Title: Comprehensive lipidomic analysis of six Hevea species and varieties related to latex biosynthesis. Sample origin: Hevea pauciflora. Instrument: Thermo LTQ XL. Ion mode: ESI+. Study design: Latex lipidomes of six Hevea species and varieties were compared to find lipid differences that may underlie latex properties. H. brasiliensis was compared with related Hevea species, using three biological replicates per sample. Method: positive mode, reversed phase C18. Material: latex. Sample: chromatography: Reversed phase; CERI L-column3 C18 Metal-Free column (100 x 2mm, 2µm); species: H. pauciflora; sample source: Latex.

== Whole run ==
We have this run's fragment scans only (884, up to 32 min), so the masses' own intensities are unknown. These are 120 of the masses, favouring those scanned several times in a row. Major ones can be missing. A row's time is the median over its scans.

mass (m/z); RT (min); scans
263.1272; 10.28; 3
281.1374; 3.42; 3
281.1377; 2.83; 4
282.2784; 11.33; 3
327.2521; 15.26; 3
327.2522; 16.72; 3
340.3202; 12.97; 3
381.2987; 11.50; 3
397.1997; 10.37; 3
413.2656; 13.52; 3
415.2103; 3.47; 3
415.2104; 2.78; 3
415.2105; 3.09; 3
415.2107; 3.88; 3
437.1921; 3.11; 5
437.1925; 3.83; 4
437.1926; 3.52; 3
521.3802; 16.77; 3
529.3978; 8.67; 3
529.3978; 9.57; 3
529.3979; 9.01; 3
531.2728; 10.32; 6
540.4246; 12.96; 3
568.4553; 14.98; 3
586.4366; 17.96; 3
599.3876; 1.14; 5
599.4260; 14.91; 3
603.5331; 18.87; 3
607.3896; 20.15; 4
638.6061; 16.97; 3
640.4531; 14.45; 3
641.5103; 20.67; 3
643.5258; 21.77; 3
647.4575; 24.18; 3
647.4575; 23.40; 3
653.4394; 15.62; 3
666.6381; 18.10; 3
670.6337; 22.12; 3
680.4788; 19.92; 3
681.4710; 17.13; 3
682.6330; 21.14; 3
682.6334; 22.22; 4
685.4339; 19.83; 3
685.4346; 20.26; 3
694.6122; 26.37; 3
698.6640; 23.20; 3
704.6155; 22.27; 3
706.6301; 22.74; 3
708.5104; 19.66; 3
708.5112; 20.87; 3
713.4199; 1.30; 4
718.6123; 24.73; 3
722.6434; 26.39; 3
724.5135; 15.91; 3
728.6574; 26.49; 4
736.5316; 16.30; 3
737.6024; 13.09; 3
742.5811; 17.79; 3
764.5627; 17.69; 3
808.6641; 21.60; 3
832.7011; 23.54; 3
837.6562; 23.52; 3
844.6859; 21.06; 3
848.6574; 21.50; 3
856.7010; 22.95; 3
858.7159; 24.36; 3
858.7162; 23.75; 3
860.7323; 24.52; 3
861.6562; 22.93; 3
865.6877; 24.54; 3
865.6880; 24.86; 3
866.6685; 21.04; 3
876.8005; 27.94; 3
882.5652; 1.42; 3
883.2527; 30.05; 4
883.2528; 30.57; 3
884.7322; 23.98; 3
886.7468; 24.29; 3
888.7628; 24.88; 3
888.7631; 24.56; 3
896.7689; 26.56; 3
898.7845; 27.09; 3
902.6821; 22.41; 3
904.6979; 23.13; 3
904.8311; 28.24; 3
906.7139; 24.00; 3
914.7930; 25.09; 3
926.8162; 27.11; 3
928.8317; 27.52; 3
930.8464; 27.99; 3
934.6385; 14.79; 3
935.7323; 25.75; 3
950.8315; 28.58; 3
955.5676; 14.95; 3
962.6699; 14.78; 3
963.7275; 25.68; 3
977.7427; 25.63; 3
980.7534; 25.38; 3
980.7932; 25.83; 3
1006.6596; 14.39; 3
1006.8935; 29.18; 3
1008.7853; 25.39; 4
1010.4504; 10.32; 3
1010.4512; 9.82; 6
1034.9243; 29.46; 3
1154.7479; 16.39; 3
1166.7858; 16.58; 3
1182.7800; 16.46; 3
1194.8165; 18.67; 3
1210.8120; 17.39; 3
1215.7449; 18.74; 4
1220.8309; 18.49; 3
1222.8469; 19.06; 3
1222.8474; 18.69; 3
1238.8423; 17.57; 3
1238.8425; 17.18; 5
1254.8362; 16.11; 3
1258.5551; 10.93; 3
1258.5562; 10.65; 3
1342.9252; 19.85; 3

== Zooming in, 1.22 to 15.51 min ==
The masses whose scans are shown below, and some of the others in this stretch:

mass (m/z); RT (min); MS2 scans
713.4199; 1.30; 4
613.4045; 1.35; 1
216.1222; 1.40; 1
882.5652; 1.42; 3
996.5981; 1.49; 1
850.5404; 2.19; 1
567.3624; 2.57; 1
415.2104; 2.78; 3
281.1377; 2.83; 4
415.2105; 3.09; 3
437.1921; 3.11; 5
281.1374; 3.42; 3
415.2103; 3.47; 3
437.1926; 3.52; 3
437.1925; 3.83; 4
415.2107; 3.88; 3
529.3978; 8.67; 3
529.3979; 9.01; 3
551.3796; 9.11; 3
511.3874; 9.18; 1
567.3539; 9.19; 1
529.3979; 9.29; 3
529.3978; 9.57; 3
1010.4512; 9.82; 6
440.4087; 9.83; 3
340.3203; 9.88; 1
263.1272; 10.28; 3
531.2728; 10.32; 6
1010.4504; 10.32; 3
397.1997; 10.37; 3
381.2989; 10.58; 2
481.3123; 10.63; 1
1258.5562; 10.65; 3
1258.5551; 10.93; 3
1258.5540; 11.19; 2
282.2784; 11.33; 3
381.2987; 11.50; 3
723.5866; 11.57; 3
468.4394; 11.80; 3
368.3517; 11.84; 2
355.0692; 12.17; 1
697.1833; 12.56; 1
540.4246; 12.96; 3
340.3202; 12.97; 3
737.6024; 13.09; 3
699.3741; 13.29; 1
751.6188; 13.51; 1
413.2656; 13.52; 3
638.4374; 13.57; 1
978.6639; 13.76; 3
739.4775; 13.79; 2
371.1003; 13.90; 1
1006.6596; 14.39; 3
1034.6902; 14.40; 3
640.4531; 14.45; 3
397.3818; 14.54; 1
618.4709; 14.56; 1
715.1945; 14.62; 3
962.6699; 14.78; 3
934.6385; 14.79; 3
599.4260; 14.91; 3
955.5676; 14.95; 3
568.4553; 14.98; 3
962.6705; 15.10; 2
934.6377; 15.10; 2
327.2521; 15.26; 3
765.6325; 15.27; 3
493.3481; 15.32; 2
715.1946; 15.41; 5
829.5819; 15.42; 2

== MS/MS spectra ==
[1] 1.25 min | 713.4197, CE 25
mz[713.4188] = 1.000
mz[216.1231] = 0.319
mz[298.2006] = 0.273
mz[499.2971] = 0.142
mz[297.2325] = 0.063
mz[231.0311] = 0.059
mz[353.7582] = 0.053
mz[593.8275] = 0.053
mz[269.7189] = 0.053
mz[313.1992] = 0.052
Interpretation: No confident formula. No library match.

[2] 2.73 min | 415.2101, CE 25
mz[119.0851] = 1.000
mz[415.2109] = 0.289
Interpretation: Best ion formula, uncertain: C24H31O6+. This scan alone may not settle the call. Estimated probability 0.90.
Structure candidates, most likely first:
Schizandrin, COc1cc2c(c(OC)c1OC)-c1c(cc(OC)c(OC)c1OC)CC(C)(O)C(C)C2 as [M+H-H2O]+ 0.28
Dimethyldibenzylidene sorbitol, Cc1ccc(C2OC3COC(c4ccc(C)c(C)c4)OC3C(C(O)CO)O2)cc1C as [M+H]+ 0.05
CCc1ccc(C2OC3COC(c4ccc(CC)cc4)OC3C(C(O)CO)O2)cc1 as [M+H]+ 0.03
other 0.64
Annotated peaks:
119.0851 C9H11+
415.2109 precursor

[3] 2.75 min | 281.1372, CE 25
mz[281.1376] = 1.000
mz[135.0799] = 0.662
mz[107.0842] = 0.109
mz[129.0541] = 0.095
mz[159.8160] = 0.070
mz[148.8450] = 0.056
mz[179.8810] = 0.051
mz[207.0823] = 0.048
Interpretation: The ion is C15H21O5+. Estimated probability 0.99.
Annotated peaks:
107.0842 C8H11+
129.0541 C6H9O3+
135.0799 C9H11O+
281.1376 precursor

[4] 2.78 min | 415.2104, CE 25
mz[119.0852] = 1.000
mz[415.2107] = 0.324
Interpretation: The ion is C24H31O6+. Estimated probability 0.92.
Annotated peaks:
119.0852 C9H11+
415.2107 precursor

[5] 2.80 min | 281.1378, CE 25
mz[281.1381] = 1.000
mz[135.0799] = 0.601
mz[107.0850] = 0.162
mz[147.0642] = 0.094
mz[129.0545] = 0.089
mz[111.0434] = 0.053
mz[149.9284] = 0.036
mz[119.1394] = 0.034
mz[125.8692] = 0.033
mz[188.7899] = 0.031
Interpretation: The ion is C15H21O5+. Estimated probability 0.99.
Structure candidates for C15H22O6 [M+H-H2O]+, most likely first:
Cc1ccc(C2OC(CO)C(O)C(C(O)CO)O2)cc1C 0.10
Cc1ccc(C2OCC(O)C(C(O)C(O)CO)O2)cc1C 0.05
other 0.85
Annotated peaks:
107.0850 C8H11+
111.0434 C6H7O2+
129.0545 C6H9O3+
135.0799 C9H11O+
147.0642 C6H11O4+
281.1381 precursor

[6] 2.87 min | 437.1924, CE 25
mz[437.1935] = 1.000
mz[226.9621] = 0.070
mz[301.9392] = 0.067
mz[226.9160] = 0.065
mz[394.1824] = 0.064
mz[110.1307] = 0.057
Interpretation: Best ion formula, uncertain: C24H30NaO6+.

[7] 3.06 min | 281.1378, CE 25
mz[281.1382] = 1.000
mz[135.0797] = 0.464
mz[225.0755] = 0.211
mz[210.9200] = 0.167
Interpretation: The ion is C15H21O5+. Estimated probability 0.92.
Annotated peaks:
135.0797 C9H11O+
225.0755 C11H13O5+ (C4H8 lost)
281.1382 precursor

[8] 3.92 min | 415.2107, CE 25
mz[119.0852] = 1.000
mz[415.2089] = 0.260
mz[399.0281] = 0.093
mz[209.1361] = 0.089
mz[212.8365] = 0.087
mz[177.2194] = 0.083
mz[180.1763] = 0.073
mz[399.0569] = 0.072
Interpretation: Best ion formula, uncertain: C24H31O6+. Estimated probability 0.81.
Structure candidates, most likely first:
Schizandrin, COc1cc2c(c(OC)c1OC)-c1c(cc(OC)c(OC)c1OC)CC(C)(O)C(C)C2 as [M+H-H2O]+ 0.33
Dimethyldibenzylidene sorbitol, Cc1ccc(C2OC3COC(c4ccc(C)c(C)c4)OC3C(C(O)CO)O2)cc1C as [M+H]+ 0.06
CCc1ccc(C2OC3COC(c4ccc(CC)cc4)OC3C(C(O)CO)O2)cc1 as [M+H]+ 0.03
other 0.58
Annotated peaks:
119.0852 C9H11+
415.2089 precursor

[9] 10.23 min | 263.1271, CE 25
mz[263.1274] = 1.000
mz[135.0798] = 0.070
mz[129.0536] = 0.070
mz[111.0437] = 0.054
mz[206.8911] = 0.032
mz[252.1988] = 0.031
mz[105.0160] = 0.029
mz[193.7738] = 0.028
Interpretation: The ion is C15H19O4+. Estimated probability 0.99.
Annotated peaks:
111.0437 C6H7O2+
129.0536 C6H9O3+
135.0798 C9H11O+
263.1274 precursor

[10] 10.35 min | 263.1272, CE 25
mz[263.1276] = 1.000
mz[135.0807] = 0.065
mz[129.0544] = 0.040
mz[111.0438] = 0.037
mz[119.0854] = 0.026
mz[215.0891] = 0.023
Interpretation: The ion is C15H19O4+. Estimated probability 0.91.
Annotated peaks:
111.0438 C6H7O2+
119.0854 C9H11+
129.0544 C6H9O3+
135.0807 C9H11O+
263.1276 precursor

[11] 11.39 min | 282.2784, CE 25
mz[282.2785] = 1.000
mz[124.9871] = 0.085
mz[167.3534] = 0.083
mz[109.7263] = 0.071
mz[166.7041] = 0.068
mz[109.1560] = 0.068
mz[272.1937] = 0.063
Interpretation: Best ion formula, uncertain: C18H36NO+. This scan alone may not settle the call.

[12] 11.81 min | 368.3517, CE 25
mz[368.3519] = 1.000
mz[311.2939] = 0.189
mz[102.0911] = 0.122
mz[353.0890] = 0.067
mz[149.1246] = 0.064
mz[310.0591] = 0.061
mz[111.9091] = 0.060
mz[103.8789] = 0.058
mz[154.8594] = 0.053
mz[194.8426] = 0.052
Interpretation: Best ion formula, uncertain: C23H46NO2+.

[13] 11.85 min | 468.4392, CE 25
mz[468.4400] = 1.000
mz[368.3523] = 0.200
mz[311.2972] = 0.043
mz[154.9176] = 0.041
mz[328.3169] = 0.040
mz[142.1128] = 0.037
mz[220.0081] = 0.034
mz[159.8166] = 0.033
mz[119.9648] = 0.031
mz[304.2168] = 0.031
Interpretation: The ion is C29H58NO3+. This scan alone may not settle the call.

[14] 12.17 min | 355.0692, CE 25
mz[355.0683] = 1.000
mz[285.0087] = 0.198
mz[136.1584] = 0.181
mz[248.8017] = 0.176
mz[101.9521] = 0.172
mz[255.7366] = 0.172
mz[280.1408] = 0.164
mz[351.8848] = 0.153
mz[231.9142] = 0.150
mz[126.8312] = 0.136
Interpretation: Reads as inorganic or metal-containing ion. Estimated probability 0.65.

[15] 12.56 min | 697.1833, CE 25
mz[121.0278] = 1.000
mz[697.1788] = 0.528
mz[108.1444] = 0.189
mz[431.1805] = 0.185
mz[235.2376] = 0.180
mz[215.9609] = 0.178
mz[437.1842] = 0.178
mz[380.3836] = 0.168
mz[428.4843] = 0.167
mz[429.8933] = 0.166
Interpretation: Formula candidates: C31H34N2NaO15+, score 0.36. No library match.

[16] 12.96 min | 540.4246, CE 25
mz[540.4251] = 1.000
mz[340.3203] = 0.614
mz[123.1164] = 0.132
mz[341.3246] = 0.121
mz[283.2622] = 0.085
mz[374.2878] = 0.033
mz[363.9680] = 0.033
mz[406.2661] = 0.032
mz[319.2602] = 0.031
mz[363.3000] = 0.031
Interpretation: C31H58NO6+; most likely C31H57NO6 as [M+H]+. No structure assigned. Estimated probability 0.77. Class: Fatty Acyls.
Structure candidates for C31H57NO6 [M+H]+, most likely first:
CCCCCCCCCCCCCCCC(=O)OCCN1C(C)(C)CC(OC(=O)CCC(=O)O)CC1(C)C (in silico) 0.23
other 0.77
Annotated peaks:
123.1164 C9H15+
283.2622 C18H35O2+
340.3203 C21H42NO2+
374.2878 C20H40NO5+
540.4251 precursor

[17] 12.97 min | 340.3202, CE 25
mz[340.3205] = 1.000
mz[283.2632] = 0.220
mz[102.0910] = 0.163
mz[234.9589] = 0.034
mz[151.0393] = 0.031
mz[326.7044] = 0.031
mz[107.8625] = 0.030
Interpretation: The ion is C21H42NO2+. This scan alone may not settle the call.

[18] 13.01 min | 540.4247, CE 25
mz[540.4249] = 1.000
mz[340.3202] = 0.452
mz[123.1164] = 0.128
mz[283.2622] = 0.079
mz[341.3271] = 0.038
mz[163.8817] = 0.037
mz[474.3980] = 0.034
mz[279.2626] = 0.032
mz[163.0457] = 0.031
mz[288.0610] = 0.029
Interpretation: The ion is C31H58NO6+. Estimated probability 0.99. Class: Fatty Acyls.
Annotated peaks:
123.1164 C9H15+
283.2622 C18H35O2+
340.3202 C21H42NO2+
540.4249 precursor

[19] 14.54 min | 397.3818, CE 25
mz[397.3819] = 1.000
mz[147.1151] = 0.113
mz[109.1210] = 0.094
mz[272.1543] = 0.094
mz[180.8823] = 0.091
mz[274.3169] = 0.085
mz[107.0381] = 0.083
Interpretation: The ion is C29H49+. This scan alone may not settle the call.

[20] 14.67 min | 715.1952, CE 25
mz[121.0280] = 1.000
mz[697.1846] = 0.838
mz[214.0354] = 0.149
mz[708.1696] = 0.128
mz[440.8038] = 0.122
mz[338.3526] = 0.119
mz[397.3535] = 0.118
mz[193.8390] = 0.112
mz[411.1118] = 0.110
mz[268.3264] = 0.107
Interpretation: No confident formula. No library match.

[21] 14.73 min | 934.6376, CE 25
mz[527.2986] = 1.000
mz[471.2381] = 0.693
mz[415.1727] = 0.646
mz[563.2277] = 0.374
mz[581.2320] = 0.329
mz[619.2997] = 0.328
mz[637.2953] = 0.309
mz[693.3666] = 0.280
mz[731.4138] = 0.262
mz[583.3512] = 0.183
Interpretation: Best ion formula, uncertain: C56H88NO10+. This scan alone may not settle the call.

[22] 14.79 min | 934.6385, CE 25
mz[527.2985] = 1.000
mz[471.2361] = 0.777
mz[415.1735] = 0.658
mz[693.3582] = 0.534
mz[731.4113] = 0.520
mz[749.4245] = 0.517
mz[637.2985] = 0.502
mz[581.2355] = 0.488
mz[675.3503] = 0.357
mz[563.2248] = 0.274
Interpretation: Best ion formula, uncertain: C56H88NO10+. Estimated probability 0.81.
Annotated peaks:
415.1735 C23H27O7+
471.2361 C27H35O7+
527.2985 C31H43O7+
581.2355 C32H37O10+
637.2985 C36H45O10+
693.3582 C40H53O10+
749.4245 C44H61O10+

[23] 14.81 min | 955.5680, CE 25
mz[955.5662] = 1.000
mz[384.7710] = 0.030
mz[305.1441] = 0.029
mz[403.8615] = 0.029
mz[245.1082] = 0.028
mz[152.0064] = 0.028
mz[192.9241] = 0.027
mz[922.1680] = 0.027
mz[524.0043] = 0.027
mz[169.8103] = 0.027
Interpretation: Best ion formula, uncertain: C56H84KO10+. Another ion of the same compound would help confirm this.

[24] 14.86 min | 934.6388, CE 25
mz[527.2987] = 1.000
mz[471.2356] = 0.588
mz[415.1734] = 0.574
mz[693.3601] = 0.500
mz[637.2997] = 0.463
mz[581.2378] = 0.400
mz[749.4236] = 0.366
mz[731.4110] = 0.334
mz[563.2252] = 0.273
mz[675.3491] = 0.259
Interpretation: [M+NH4]+ of C56H84O10; best candidate, uncertain: CC(C)(C)c1cc(CCC(=O)OCC(CO)(COC(=O)CCc2cc(C(C)(C)C)c(O)c(C(C)(C)C)c2)COC(=O)CCc2cc(C(C)(C)C)c(O)c(C(C)(C)C)c2)cc(C(C)(C)C)c1O. Estimated probability 0.66.
Structure candidates for C56H84O10 [M+NH4]+, most likely first:
CC(C)(C)c1cc(CCC(=O)OCC(CO)(COC(=O)CCc2cc(C(C)(C)C)c(O)c(C(C)(C)C)c2)COC(=O)CCc2cc(C(C)(C)C)c(O)c(C(C)(C)C)c2)cc(C(C)(C)C)c1O 0.66
other 0.34
Annotated peaks:
415.1734 C23H27O7+
471.2356 C27H35O7+
527.2987 C31H43O7+
693.3601 C40H53O10+
749.4236 C44H61O10+

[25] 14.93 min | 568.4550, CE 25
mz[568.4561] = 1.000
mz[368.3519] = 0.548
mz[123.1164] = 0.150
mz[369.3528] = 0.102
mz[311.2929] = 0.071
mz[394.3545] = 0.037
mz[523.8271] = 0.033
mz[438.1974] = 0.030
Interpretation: Best ion formula, uncertain: C33H62NO6+.

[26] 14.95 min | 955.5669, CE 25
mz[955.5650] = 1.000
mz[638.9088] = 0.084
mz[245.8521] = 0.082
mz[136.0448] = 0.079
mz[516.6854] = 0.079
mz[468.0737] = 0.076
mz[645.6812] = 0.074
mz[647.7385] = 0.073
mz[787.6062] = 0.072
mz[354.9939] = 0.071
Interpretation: Best ion formula, uncertain: C56H84KO10+. Another ion of the same compound would help confirm this.

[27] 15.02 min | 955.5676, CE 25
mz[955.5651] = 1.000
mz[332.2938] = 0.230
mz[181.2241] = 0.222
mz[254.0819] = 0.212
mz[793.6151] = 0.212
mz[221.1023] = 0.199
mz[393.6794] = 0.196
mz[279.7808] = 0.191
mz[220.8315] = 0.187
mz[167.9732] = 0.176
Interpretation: Best ion formula, uncertain: C56H84KO10+. Another ion of the same compound would help confirm this.

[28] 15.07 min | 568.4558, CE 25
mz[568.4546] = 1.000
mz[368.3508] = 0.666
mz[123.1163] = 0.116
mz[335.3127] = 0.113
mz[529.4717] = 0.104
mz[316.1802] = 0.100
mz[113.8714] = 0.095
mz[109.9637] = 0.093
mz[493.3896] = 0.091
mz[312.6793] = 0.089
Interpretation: Best ion formula, uncertain: C33H62NO6+. This scan alone may not settle the call.

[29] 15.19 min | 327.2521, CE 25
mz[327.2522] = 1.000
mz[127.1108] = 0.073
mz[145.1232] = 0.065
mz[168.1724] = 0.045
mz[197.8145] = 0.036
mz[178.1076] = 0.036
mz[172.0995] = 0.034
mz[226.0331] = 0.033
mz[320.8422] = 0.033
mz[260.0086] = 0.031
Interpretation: Best ion formula, uncertain: C19H35O4+.

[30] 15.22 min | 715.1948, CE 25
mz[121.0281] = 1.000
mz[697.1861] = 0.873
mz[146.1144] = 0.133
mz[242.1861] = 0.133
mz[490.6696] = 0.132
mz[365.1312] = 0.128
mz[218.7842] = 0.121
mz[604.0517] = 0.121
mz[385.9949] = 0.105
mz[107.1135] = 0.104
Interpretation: Formula candidates: C33H35N2O16+, score 0.15. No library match.

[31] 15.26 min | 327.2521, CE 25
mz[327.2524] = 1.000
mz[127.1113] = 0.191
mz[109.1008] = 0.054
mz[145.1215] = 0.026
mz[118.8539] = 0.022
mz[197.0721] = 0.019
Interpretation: The ion is C19H35O4+. Estimated probability 0.99.
Annotated peaks:
109.1008 C8H13+
127.1113 C8H15O+
145.1215 C8H17O2+
327.2524 precursor

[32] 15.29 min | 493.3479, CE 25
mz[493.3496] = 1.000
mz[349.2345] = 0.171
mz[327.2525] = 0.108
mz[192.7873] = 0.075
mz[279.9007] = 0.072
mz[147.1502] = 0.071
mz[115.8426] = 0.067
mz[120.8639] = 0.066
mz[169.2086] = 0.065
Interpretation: Best ion formula, uncertain: C27H50NaO6+. This scan alone may not settle the call.

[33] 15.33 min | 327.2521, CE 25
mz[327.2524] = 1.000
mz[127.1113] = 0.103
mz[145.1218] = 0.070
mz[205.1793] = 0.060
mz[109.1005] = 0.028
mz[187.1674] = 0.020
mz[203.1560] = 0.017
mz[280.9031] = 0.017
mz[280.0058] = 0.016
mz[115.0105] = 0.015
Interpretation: The ion is C19H35O4+. This scan alone may not settle the call. Estimated probability 0.97.
Annotated peaks:
109.1005 C8H13+
127.1113 C8H15O+
145.1218 C8H17O2+
187.1674 C11H23O2+
205.1793 C11H25O3+
327.2524 precursor

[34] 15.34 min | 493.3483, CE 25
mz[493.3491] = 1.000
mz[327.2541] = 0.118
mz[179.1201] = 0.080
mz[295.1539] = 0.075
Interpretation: Best ion formula, uncertain: C27H50NaO6+. This scan alone may not settle the call.

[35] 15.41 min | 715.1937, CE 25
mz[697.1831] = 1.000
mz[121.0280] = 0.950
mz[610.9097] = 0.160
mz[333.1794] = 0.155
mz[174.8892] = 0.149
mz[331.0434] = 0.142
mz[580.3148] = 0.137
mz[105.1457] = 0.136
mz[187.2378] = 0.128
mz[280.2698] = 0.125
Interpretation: Formula candidates: C28H40KN2O17+, score 0.56. If right, neutral C28H40N2O17, [M+K]+. If C28H40KN2O17+: fragment formulas: 697.1831 C28H38KN2O16+, 333.1794 C18H25N2O4+, 331.0434 C16H11O8+, 121.0280 C7H5O2+. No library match.

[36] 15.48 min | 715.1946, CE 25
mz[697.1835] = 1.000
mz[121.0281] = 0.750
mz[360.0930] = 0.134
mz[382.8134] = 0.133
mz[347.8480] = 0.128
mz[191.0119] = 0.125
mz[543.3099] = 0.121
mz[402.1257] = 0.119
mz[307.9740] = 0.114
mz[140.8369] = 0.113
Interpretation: Formula candidates: C33H35N2O16+, score 0.20. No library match.

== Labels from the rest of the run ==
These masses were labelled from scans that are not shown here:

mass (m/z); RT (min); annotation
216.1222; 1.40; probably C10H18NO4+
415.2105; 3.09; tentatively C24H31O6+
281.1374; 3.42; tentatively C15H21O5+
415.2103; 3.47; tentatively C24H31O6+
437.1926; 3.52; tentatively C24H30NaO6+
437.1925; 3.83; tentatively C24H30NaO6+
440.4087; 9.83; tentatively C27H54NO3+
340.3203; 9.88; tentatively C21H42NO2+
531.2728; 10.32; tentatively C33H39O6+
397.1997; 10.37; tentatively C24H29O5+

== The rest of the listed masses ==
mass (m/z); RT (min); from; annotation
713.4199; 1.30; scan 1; unknown
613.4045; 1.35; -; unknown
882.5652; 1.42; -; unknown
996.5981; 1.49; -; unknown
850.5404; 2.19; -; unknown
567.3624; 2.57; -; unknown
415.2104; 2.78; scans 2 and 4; tentatively C24H31O6+
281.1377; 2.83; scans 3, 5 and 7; C15H21O5+
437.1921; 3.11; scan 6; tentatively C24H30NaO6+
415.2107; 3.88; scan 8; tentatively C24H31O6+
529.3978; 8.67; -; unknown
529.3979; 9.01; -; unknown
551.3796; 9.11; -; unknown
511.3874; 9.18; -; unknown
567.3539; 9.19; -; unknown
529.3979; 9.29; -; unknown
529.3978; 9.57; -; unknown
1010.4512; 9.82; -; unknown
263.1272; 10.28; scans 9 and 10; C15H19O4+
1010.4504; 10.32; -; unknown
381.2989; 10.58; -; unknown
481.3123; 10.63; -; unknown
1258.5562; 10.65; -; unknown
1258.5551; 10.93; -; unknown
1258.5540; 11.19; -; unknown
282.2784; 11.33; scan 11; tentatively C18H36NO+
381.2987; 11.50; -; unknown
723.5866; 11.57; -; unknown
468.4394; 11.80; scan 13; probably C29H58NO3+
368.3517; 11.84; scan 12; tentatively C23H46NO2+
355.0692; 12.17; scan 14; probably an inorganic or metal-containing ion
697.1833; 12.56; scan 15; unknown
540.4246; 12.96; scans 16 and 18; probably C31H57NO6 [M+H]+
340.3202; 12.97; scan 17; probably C21H42NO2+
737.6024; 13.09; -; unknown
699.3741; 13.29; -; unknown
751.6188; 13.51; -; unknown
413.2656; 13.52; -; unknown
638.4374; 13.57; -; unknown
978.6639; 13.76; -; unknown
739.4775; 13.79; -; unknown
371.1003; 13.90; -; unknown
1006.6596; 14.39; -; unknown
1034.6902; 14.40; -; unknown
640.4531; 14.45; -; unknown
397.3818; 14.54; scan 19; probably C29H49+
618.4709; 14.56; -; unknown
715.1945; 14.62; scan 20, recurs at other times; unknown (perhaps background, or a peak's tail)
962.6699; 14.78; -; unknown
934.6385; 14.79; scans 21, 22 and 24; tentatively CC(C)(C)c1cc(CCC(=O)OCC(CO)(COC(=O)CCc2cc(C(C)(C)C)c(O)c(C(C)(C)C)c2)COC(=O)CCc2cc(C(C)(C)C)c(O)c(C(C)(C)C)c2)cc(C(C)(C)C)c1O, C56H84O10 [M+NH4]+, usually a lab contaminant
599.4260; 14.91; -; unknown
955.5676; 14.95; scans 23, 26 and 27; tentatively C56H84KO10+
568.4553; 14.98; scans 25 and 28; tentatively C33H62NO6+
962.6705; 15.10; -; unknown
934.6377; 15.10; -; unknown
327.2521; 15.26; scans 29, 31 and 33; tentatively C19H35O4+
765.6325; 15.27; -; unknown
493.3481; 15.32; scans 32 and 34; tentatively C27H50NaO6+
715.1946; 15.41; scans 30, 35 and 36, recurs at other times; unknown (perhaps background, or a peak's tail)
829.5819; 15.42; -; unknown